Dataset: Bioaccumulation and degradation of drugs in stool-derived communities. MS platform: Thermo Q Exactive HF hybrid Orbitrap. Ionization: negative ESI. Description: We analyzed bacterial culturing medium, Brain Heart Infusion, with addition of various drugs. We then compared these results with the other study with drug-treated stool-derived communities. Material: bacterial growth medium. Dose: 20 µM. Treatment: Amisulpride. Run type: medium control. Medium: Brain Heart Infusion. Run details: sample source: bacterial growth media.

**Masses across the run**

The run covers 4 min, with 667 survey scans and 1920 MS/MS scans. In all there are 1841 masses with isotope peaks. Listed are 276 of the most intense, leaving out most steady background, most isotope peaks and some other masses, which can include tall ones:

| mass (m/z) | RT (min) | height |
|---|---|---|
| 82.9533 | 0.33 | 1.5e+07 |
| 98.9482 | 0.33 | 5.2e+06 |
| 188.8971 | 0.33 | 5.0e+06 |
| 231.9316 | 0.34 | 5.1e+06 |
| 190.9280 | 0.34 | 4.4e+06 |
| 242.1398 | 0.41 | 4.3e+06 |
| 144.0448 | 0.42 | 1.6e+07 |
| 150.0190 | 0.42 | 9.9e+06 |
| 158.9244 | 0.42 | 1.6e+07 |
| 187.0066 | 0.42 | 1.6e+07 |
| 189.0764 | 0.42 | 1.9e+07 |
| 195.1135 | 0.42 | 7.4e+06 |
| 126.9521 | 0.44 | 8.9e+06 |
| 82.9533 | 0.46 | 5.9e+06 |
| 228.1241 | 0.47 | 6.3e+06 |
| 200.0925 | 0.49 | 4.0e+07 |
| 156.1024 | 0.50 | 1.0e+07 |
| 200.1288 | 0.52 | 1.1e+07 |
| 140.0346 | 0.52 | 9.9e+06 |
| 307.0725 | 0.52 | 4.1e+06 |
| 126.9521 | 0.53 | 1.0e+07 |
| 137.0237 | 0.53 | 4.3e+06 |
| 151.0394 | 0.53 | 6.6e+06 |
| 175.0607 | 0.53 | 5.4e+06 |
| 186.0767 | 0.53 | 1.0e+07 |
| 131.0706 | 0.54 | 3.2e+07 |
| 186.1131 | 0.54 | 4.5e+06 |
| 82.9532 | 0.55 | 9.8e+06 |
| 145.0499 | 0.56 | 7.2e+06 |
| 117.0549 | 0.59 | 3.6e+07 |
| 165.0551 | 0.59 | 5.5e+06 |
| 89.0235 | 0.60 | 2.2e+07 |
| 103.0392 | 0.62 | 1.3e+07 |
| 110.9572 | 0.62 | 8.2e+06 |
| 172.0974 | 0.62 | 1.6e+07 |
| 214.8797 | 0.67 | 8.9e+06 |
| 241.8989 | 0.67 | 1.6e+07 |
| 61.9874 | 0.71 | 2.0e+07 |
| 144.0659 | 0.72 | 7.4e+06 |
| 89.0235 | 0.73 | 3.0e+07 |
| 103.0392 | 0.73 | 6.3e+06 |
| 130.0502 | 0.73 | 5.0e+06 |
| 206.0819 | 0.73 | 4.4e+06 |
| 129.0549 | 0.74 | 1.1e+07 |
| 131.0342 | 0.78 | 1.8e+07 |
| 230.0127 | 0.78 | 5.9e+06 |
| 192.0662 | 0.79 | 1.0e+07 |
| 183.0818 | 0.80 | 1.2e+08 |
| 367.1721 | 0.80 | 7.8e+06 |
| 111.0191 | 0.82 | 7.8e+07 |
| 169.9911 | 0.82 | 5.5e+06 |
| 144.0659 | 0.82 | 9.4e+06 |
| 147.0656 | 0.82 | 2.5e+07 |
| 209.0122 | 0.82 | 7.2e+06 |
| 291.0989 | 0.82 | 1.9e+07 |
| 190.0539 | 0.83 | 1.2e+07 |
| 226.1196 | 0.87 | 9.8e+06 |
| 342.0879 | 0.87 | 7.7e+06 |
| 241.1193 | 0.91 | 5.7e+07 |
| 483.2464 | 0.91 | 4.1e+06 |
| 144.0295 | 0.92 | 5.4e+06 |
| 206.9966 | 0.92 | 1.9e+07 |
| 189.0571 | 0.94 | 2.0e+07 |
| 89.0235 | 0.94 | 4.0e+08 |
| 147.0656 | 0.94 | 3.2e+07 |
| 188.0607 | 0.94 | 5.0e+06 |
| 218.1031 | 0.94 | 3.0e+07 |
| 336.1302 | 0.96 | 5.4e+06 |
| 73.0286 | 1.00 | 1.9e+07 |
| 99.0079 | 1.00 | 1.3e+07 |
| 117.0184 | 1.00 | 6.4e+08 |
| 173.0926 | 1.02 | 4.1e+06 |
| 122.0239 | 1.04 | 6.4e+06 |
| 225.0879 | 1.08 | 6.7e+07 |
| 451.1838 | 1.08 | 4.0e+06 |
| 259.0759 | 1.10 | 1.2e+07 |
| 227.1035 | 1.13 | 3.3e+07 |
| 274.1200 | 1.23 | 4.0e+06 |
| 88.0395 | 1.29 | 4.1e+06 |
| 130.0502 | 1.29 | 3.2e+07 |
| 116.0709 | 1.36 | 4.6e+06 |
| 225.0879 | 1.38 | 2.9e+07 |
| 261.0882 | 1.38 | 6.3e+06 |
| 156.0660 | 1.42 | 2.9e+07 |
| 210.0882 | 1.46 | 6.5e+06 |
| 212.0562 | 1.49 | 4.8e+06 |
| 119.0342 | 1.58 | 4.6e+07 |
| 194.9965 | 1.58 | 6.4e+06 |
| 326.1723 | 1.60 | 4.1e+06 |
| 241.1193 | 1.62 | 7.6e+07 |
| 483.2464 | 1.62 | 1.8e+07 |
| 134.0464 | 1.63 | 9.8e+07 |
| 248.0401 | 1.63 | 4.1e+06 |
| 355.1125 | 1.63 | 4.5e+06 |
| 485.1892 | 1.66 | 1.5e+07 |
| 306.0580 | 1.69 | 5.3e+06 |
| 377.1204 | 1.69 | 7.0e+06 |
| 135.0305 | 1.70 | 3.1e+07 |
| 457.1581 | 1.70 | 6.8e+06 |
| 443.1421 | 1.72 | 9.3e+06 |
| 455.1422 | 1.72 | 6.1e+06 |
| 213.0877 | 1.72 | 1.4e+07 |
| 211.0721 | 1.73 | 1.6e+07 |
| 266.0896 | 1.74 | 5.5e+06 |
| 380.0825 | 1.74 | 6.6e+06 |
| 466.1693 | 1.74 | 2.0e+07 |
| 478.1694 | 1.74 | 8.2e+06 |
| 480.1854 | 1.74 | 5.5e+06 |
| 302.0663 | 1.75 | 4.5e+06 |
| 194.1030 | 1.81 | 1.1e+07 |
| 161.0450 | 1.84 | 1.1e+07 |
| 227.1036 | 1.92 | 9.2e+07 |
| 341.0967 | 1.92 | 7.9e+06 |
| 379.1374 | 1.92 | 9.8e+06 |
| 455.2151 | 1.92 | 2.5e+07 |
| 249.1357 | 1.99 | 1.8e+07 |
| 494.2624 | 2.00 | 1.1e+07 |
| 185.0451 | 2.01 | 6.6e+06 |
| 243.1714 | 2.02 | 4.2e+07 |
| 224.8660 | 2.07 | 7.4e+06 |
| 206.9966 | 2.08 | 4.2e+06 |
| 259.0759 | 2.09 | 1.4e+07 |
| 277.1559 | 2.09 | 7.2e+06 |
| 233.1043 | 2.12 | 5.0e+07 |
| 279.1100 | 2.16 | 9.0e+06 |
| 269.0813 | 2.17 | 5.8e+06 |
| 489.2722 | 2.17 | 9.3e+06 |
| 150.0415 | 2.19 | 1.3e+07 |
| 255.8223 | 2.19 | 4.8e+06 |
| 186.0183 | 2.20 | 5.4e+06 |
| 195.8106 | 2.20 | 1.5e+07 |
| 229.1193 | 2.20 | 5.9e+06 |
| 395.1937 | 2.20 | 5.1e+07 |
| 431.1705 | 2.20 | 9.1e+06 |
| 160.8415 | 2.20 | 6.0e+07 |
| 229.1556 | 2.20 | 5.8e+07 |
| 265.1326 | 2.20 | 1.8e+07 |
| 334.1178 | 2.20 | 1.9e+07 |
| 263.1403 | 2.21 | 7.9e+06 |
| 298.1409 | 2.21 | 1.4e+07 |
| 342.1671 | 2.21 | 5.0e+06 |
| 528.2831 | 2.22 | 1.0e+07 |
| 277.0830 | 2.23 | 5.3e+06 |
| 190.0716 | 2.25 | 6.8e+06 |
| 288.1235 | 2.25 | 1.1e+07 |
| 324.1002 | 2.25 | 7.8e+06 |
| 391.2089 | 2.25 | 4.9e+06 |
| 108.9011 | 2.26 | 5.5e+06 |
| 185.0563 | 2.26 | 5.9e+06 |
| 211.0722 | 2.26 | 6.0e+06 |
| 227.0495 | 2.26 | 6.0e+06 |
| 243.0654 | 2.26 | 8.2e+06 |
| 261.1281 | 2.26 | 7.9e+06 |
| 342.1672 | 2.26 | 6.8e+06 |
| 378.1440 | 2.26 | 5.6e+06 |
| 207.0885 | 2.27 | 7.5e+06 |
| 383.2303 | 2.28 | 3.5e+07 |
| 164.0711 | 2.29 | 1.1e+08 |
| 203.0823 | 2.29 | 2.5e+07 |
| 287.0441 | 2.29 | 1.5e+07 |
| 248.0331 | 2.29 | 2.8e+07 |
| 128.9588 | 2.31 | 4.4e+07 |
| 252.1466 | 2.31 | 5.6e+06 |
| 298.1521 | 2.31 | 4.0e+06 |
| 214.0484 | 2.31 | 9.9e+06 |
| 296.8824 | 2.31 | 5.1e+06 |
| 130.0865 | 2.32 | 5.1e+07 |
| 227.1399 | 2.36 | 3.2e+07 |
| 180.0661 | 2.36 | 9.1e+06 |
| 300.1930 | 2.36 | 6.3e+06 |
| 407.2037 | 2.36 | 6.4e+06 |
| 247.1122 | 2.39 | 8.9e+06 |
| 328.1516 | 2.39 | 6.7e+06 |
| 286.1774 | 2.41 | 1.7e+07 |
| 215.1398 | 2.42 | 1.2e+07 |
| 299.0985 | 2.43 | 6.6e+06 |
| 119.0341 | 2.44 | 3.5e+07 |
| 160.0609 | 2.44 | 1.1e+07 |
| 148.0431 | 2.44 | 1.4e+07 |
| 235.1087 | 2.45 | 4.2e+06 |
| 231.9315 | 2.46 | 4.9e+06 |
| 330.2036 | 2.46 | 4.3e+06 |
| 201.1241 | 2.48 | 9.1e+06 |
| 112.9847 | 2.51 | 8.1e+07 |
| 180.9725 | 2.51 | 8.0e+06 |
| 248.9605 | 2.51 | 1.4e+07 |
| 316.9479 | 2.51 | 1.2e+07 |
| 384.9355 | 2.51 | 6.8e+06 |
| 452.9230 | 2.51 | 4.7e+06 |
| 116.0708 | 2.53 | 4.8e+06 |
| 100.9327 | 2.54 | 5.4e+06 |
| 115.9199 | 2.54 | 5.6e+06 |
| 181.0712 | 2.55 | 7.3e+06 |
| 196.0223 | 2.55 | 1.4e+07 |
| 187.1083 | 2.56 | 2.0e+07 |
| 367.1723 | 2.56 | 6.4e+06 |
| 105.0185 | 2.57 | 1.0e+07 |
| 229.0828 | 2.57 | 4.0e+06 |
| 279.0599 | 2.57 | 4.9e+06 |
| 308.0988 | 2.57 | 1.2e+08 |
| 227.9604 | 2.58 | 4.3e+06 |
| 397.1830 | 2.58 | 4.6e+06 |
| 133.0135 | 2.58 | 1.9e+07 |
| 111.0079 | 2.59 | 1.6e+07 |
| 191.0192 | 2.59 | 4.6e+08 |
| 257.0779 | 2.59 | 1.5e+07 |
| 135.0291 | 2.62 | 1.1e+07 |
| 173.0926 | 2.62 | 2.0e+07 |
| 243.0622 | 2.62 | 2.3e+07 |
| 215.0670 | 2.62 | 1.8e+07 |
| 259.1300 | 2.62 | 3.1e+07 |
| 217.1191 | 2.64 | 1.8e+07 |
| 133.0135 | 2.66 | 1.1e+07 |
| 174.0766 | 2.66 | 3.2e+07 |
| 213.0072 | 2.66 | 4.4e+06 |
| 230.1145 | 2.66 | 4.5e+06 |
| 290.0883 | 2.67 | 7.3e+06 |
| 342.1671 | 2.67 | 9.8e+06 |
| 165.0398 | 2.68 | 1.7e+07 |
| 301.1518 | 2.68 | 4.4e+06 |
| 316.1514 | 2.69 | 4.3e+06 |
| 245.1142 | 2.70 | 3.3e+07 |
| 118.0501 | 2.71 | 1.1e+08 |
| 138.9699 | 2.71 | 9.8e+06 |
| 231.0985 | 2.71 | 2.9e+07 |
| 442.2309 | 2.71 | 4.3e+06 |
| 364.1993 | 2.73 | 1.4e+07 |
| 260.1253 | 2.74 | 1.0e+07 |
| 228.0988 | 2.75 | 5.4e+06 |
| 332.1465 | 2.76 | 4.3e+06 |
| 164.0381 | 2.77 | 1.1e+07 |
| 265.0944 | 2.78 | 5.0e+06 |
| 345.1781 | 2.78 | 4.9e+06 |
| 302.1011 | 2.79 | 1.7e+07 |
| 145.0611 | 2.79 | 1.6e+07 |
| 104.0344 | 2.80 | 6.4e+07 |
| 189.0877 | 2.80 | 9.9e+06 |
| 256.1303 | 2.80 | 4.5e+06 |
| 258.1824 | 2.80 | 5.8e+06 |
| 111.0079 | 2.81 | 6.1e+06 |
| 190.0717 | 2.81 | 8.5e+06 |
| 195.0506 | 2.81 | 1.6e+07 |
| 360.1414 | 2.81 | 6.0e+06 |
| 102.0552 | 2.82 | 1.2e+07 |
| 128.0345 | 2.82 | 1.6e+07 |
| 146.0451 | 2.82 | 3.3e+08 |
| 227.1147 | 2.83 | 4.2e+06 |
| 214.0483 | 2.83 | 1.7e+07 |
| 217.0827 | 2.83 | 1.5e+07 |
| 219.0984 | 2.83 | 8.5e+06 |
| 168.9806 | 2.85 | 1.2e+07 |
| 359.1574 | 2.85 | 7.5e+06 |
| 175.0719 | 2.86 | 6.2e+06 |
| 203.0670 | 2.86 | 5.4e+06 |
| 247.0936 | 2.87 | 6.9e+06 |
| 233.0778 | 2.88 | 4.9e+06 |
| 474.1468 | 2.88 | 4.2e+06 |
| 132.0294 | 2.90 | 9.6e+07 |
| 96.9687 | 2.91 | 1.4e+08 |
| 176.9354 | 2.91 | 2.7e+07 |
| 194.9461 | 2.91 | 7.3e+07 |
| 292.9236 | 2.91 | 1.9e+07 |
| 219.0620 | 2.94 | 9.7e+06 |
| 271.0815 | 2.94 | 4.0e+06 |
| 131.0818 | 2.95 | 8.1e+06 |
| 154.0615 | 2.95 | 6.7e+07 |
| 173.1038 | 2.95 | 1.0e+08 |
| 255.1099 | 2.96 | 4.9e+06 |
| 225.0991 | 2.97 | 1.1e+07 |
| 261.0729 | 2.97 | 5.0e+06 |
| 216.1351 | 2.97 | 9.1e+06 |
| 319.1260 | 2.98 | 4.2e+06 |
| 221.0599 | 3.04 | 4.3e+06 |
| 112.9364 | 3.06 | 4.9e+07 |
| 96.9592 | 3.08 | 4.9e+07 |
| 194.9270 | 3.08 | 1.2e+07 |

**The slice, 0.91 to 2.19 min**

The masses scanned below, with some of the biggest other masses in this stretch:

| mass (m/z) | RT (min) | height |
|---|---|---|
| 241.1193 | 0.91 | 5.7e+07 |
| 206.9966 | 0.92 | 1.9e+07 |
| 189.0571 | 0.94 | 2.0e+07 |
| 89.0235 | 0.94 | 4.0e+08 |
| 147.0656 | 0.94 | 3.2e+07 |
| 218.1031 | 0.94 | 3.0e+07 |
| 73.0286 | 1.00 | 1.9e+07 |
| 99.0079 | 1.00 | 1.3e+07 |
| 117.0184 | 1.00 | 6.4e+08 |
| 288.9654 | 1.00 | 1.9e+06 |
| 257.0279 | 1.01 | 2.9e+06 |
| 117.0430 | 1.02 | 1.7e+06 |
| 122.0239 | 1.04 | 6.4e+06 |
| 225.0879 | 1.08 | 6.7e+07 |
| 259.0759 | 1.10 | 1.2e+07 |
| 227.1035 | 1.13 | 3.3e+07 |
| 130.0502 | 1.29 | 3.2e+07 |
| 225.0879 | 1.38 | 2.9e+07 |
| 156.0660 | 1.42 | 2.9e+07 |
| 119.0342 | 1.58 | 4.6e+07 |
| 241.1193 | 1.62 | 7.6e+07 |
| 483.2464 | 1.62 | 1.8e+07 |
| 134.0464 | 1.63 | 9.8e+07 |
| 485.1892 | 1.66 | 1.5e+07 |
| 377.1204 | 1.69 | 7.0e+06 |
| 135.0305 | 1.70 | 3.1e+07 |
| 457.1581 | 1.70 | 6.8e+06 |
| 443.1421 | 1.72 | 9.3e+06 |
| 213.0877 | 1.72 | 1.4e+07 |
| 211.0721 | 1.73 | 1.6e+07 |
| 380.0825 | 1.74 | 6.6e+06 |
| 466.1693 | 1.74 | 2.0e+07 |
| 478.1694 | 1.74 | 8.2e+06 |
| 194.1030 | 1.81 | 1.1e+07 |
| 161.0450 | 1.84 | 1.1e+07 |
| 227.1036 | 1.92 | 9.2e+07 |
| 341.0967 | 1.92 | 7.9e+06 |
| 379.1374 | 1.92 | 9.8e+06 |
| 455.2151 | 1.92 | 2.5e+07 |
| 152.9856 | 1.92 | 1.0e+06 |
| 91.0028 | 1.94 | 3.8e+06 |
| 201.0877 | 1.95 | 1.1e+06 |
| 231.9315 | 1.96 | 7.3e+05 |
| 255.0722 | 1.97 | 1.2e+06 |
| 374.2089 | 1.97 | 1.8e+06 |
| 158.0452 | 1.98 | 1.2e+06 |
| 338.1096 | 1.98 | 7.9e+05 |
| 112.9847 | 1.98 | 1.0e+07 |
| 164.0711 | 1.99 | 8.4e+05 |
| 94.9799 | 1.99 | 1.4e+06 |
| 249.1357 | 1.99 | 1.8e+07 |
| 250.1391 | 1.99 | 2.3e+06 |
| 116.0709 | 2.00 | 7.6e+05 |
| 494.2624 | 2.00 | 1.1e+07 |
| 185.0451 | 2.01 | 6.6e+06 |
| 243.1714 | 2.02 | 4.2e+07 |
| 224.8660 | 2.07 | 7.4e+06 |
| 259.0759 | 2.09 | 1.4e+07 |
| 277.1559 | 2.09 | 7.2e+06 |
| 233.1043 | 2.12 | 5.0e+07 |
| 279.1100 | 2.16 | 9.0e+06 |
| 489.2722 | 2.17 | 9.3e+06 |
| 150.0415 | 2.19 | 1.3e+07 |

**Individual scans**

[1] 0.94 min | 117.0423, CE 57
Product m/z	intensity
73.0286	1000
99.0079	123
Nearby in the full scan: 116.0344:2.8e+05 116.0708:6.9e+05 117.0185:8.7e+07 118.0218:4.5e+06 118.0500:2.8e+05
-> Ion formula probably C2H5N4O2-. This scan alone may not settle the call. (p = 0.75) The spectrum may be mixed.
Ranked candidates for C2H6N4O2 [M-H]-:
Biurea, NC(=O)NNC(N)=O: 18%
not listed: 82%

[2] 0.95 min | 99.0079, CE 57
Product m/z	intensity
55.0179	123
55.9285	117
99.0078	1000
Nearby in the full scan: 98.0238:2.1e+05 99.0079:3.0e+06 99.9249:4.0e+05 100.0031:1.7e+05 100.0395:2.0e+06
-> Ion C4H3O3-, likely [M-H]- of C4H4O3; structure open. This scan alone may not settle the call. (p = 0.79).
Annotated peaks:
55.0179 = C3H3O-
99.0078 = C4H3O3- (precursor)
Ranked candidates for C4H4O3 [M-H]-:
Succinic anhydride, O=C1CCC(=O)O1: 19%
not listed: 81%

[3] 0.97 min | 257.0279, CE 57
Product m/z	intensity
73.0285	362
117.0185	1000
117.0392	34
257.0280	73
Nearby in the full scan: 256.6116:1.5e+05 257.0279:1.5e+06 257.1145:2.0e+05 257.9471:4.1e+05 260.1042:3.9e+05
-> Ion formula probably C10H9O8-. This scan alone may not settle the call. (p = 0.69).
Annotated peaks:
73.0285 = C3H5O2-
117.0185 = C4H5O4-
257.0280 = C10H9O8- (precursor)

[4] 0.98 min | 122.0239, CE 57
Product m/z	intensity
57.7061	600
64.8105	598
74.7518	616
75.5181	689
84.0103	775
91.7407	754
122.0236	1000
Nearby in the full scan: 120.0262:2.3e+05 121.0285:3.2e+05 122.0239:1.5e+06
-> Ion formula probably C6H4NO2-. This scan alone may not settle the call. Much of the strong signal is not assigned to this ion.

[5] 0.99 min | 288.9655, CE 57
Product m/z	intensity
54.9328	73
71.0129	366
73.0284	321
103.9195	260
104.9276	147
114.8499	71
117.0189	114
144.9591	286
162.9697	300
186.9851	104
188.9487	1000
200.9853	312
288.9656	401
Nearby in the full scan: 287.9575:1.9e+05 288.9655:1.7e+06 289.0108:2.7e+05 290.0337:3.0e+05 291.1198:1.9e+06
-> Reads as inorganic or metal-containing ion. (p = 0.80)

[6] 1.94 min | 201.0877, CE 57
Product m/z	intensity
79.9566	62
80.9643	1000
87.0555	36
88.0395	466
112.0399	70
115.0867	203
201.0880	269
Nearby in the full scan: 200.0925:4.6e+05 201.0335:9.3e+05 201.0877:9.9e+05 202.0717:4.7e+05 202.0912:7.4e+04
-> The ion is C8H13N2O4-.

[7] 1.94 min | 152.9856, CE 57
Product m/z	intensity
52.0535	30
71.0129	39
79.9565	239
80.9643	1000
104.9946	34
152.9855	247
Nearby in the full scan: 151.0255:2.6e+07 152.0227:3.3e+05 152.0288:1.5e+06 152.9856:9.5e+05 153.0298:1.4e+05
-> Tentatively 3-Sulfopropanoic acid, O=C(O)CCS(=O)(=O)O (C3H6O5S, [M-H]-). (p = 0.58).
Annotated peaks:
80.9643 = HO3S-
152.9855 = C3H5O5S- (precursor)
Ranked candidates for C3H6O5S [M-H]-:
3-Sulfopropanoic acid, O=C(O)CCS(=O)(=O)O: 58%
3-hydroxy-2-oxopropane-1-sulfonic acid, O=C(CO)CS(=O)(=O)O: 5%
not listed: 37%

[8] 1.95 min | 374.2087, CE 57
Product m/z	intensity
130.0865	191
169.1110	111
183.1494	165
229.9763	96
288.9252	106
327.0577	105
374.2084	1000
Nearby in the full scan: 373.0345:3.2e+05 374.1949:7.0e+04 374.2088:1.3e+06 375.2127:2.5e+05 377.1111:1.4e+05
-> Ion formula probably C20H28N3O4-. (p = 0.69).
Annotated peaks:
130.0865 = C6H12NO2-
183.1494 = C10H19N2O-
374.2084 = C20H28N3O4- (precursor)
Ranked candidates for C20H29N3O4 [M-H]-:
Phe-Pro-Ile, CCC(C)C(NC(=O)C1CCCN1C(=O)C(N)Cc1ccccc1)C(=O)O: 46%
not listed: 54%

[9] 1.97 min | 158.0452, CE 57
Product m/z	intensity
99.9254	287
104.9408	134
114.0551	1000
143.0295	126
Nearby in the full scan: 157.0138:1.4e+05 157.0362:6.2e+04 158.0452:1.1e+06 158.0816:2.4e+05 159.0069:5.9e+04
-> Ion C6H8NO4-, likely [M-H]- of C6H9NO4; structure open. (p = 0.82).
Annotated peaks:
114.0551 = C5H8NO2-

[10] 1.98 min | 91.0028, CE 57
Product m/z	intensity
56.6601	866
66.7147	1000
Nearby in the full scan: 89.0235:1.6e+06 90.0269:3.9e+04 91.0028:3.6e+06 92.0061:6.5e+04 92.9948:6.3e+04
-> Reads as inorganic or metal-containing ion. This scan alone may not settle the call. (p = 0.78)

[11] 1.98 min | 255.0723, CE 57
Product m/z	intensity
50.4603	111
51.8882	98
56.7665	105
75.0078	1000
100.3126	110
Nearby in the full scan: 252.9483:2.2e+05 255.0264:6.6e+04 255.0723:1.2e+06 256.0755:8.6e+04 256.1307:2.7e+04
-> The ion is C8H15O9-. This scan alone may not settle the call. (p = 0.90).
Annotated peaks:
75.0078 = C2H3O3-
Ranked candidates:
Gluconic acid, O=C(O)C(O)C(O)C(O)C(O)CO as [M+CH3COO]-: 29%
2,3,4,5,6,7,8-heptahydroxyoctanoic acid, O=C(O)C(O)C(O)C(O)C(O)C(O)C(O)CO as [M-H]-: 7%
not listed: 64%

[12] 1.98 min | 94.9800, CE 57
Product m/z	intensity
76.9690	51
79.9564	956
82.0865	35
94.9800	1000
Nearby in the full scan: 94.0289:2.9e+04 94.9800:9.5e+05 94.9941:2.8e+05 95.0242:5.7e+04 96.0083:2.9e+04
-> Likely Methanesulfonic acid, CS(=O)(=O)O (CH4O3S, [M-H]-). This scan alone may not settle the call. (p = 0.75).
Annotated peaks:
76.9690 = CHO2S-
94.9800 = CH3O3S- (precursor)
Ranked candidates for CH4O3S [M-H]-:
Methanesulfonic acid, CS(=O)(=O)O: 75%
not listed: 25%

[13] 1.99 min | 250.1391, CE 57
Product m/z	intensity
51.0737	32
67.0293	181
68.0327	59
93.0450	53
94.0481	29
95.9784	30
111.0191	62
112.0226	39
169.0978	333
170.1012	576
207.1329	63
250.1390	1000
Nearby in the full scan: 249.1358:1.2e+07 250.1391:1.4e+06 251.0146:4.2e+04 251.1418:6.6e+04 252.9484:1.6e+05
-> The ion is C12H17N4O2-. What was isolated is the M+1 isotope of that ion.

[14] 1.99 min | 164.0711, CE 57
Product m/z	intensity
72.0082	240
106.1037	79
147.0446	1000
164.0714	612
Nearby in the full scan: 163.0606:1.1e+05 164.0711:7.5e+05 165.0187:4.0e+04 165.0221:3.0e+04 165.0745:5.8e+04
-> Ion C9H10NO2-, likely [M-H]- of C9H11NO2; structure open. (p = 0.80).
Annotated peaks:
72.0082 = C2H2NO2-
147.0446 = C9H7O2-
164.0714 = C9H10NO2- (precursor)
Ranked candidates for C9H11NO2 [M-H]-:
Phenylalanine, NC(Cc1ccccc1)C(=O)O: 30%
not listed: 70%

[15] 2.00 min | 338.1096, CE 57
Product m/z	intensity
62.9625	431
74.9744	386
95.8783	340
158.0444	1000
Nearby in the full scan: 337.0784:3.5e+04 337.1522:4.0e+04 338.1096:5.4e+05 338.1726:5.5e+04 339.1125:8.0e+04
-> Ion formula probably C12H20NO10-. This scan alone may not settle the call. Much of the strong signal is not assigned to this ion.

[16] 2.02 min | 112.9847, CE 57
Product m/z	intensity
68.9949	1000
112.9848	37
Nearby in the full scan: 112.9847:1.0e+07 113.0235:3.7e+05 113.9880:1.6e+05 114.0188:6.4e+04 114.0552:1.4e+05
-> Tentatively Trifluoroacetic acid, O=C(O)C(F)(F)F (C2HF3O2, [M-H]-). (p = 0.60).
Annotated peaks:
68.9949 = CF3-
112.9848 = C2F3O2- (precursor)
Ranked candidates for C2HF3O2 [M-H]-:
Trifluoroacetic acid, O=C(O)C(F)(F)F: 60%
not listed: 40%

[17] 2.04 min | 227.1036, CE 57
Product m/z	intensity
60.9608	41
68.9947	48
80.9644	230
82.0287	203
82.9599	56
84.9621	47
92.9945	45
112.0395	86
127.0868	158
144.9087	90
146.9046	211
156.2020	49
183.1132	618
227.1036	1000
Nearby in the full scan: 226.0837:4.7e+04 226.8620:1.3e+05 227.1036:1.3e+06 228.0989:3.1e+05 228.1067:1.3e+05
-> The ion is C10H15N2O4-. (p = 0.97). Likely class: Carboxylic acids and derivatives.
Annotated peaks:
82.0287 = C4H4NO-
112.0395 = C5H6NO2-
127.0868 = C6H11N2O-
183.1132 = C9H15N2O2-
227.1036 = C10H15N2O4- (precursor)

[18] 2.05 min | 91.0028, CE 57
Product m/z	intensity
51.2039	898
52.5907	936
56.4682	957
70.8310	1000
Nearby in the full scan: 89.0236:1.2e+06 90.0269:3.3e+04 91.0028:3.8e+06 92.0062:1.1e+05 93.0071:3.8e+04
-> Reads as inorganic or metal-containing ion. This scan alone may not settle the call. (p = 0.78)

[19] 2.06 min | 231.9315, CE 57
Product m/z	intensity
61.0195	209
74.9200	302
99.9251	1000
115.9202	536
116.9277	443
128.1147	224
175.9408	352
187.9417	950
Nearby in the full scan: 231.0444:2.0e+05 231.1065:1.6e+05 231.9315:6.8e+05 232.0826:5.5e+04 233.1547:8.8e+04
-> Reads as inorganic or metal-containing ion. (p = 0.80)

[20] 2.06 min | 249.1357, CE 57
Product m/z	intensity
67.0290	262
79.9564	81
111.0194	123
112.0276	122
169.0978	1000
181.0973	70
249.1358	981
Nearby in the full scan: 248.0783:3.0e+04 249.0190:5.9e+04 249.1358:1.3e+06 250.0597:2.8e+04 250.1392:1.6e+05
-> [M-H]- of C12H18N4O2; a weak lead is Cyclo(histidyl-leucyl), CC(C)CC1NC(=O)C(Cc2cnc[nH]2)NC1=O or something close to it. (p = 0.66). Likely class: Carboxylic acids and derivatives.
Annotated peaks:
67.0290 = C3H3N2-
111.0194 = C4H3N2O2-
169.0978 = C8H13N2O2-
181.0973 = C9H13N2O2-
249.1358 = C12H17N4O2- (precursor)

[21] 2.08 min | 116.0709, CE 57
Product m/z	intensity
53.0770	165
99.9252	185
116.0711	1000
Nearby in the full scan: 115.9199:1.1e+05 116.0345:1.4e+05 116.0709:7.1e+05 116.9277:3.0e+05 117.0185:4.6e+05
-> The ion is C5H10NO2-. This scan alone may not settle the call.

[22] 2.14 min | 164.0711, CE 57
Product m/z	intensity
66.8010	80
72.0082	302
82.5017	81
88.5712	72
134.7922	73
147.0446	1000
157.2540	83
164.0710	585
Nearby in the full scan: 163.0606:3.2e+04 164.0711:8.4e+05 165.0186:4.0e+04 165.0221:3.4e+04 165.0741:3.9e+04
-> C9H11NO2, seen as [M-H]-; assigned to Phenylalanine, NC(Cc1ccccc1)C(=O)O. (p = 0.97). Likely class: Carboxylic acids and derivatives.
Annotated peaks:
72.0082 = C2H2NO2-
147.0446 = C9H7O2-
164.0710 = C9H10NO2- (precursor)
Ranked candidates for C9H11NO2 [M-H]-:
Phenylalanine, NC(Cc1ccccc1)C(=O)O: 97%
not listed: 3%

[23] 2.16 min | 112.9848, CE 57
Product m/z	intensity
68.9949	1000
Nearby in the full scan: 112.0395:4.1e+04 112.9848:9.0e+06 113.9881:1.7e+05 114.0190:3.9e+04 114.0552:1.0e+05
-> Tentatively Trifluoroacetic acid, O=C(O)C(F)(F)F (C2HF3O2, [M-H]-). (p = 0.60).
Annotated peaks:
68.9949 = CF3-
Ranked candidates for C2HF3O2 [M-H]-:
Trifluoroacetic acid, O=C(O)C(F)(F)F: 60%
not listed: 40%

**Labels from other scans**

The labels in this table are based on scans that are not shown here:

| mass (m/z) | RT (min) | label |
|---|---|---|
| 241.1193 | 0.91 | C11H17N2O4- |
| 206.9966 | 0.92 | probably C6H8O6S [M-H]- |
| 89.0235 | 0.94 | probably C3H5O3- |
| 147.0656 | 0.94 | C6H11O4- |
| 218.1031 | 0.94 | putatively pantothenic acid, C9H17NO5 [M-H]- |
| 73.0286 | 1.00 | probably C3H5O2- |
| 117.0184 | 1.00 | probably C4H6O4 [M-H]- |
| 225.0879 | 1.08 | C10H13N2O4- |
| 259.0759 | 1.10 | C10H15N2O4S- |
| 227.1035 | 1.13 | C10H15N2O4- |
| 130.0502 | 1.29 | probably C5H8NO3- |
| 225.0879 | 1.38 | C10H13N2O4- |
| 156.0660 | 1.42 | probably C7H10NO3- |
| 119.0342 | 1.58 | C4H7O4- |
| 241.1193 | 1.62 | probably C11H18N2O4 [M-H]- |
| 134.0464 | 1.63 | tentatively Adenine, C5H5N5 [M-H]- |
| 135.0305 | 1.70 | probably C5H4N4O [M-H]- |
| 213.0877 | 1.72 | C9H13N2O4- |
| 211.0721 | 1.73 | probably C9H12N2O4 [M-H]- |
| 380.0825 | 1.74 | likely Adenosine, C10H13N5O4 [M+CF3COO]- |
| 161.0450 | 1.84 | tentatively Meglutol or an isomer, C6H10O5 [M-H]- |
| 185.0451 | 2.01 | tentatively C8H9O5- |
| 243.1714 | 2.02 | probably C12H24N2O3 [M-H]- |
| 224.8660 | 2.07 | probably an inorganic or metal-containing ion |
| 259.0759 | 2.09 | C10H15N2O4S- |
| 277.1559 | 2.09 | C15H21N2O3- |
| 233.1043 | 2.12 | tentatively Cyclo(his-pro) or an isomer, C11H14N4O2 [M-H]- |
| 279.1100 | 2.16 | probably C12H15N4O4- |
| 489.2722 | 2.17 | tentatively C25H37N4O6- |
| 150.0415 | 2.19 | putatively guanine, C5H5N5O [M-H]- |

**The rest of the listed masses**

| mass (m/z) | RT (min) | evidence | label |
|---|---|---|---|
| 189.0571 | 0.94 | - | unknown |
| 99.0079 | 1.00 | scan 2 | probably C4H4O3 [M-H]- |
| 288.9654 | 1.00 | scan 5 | probably an inorganic or metal-containing ion |
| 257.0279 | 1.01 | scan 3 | tentatively C10H9O8- |
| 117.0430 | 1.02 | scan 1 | tentatively C2H5N4O2- (the spectrum may be mixed) |
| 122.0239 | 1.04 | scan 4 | tentatively C6H4NO2- (the spectrum may be mixed) |
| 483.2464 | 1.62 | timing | probably [2M-H]- of the molecule that gives 241.1193 (C11H18N2O4) |
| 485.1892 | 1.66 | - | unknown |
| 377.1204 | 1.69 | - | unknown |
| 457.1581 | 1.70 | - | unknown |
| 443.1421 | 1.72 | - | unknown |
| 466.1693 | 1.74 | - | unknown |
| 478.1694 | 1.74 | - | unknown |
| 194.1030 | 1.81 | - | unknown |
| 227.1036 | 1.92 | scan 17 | C10H15N2O4-, which with 341.0967 and 455.2151 fits [M-H]- of C10H16N2O4 |
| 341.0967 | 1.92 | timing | probably [M+CF3COO]- of the molecule that gives 227.1036 (C10H16N2O4) |
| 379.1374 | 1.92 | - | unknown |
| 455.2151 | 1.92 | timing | probably [2M-H]- of the molecule that gives 227.1036 (C10H16N2O4) |
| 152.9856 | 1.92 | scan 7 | tentatively 3-Sulfopropanoic acid, C3H6O5S [M-H]- |
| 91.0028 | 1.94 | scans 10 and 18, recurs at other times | probably an inorganic or metal-containing ion (perhaps background, or a peak's tail) |
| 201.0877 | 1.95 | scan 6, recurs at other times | probably C8H13N2O4- (perhaps background, or a peak's tail) |
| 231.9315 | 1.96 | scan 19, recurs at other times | probably an inorganic or metal-containing ion (perhaps background, or a peak's tail) |
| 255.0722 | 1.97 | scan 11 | probably C8H15O9- |
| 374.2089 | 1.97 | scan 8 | tentatively C20H28N3O4- |
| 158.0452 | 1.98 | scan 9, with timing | C6H8NO4-, probably an in-source fragment of the molecule that gives 338.1096 (tentatively C12H20NO10-) |
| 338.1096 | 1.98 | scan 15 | tentatively C12H20NO10- (the spectrum may be mixed) |
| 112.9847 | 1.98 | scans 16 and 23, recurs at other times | tentatively Trifluoroacetic acid, C2HF3O2 [M-H]-, usually a lab contaminant (perhaps background, or a peak's tail) |
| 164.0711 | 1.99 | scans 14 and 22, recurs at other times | Phenylalanine, C9H11NO2 [M-H]- (perhaps background, or a peak's tail) |
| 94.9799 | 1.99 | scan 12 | likely Methanesulfonic acid, CH4O3S [M-H]-, usually a lab contaminant |
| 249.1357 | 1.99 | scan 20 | tentatively Cyclo(histidyl-leucyl) or an isomer, C12H18N4O2 [M-H]- |
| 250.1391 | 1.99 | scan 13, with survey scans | probably an isotope peak of 249.1357 |
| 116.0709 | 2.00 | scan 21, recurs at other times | probably C5H10NO2- (perhaps background, or a peak's tail) |
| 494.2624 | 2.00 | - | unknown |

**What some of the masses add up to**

- At 1.62 min, 2 masses probably come from one molecule, C11H18N2O4: 241.1193 [M-H]- and 483.2464 [2M-H]-.
- At 1.92 min, 3 masses probably come from one molecule, C10H16N2O4: 227.1036 [M-H]-, 341.0967 [M+CF3COO]- and 455.2151 [2M-H]-.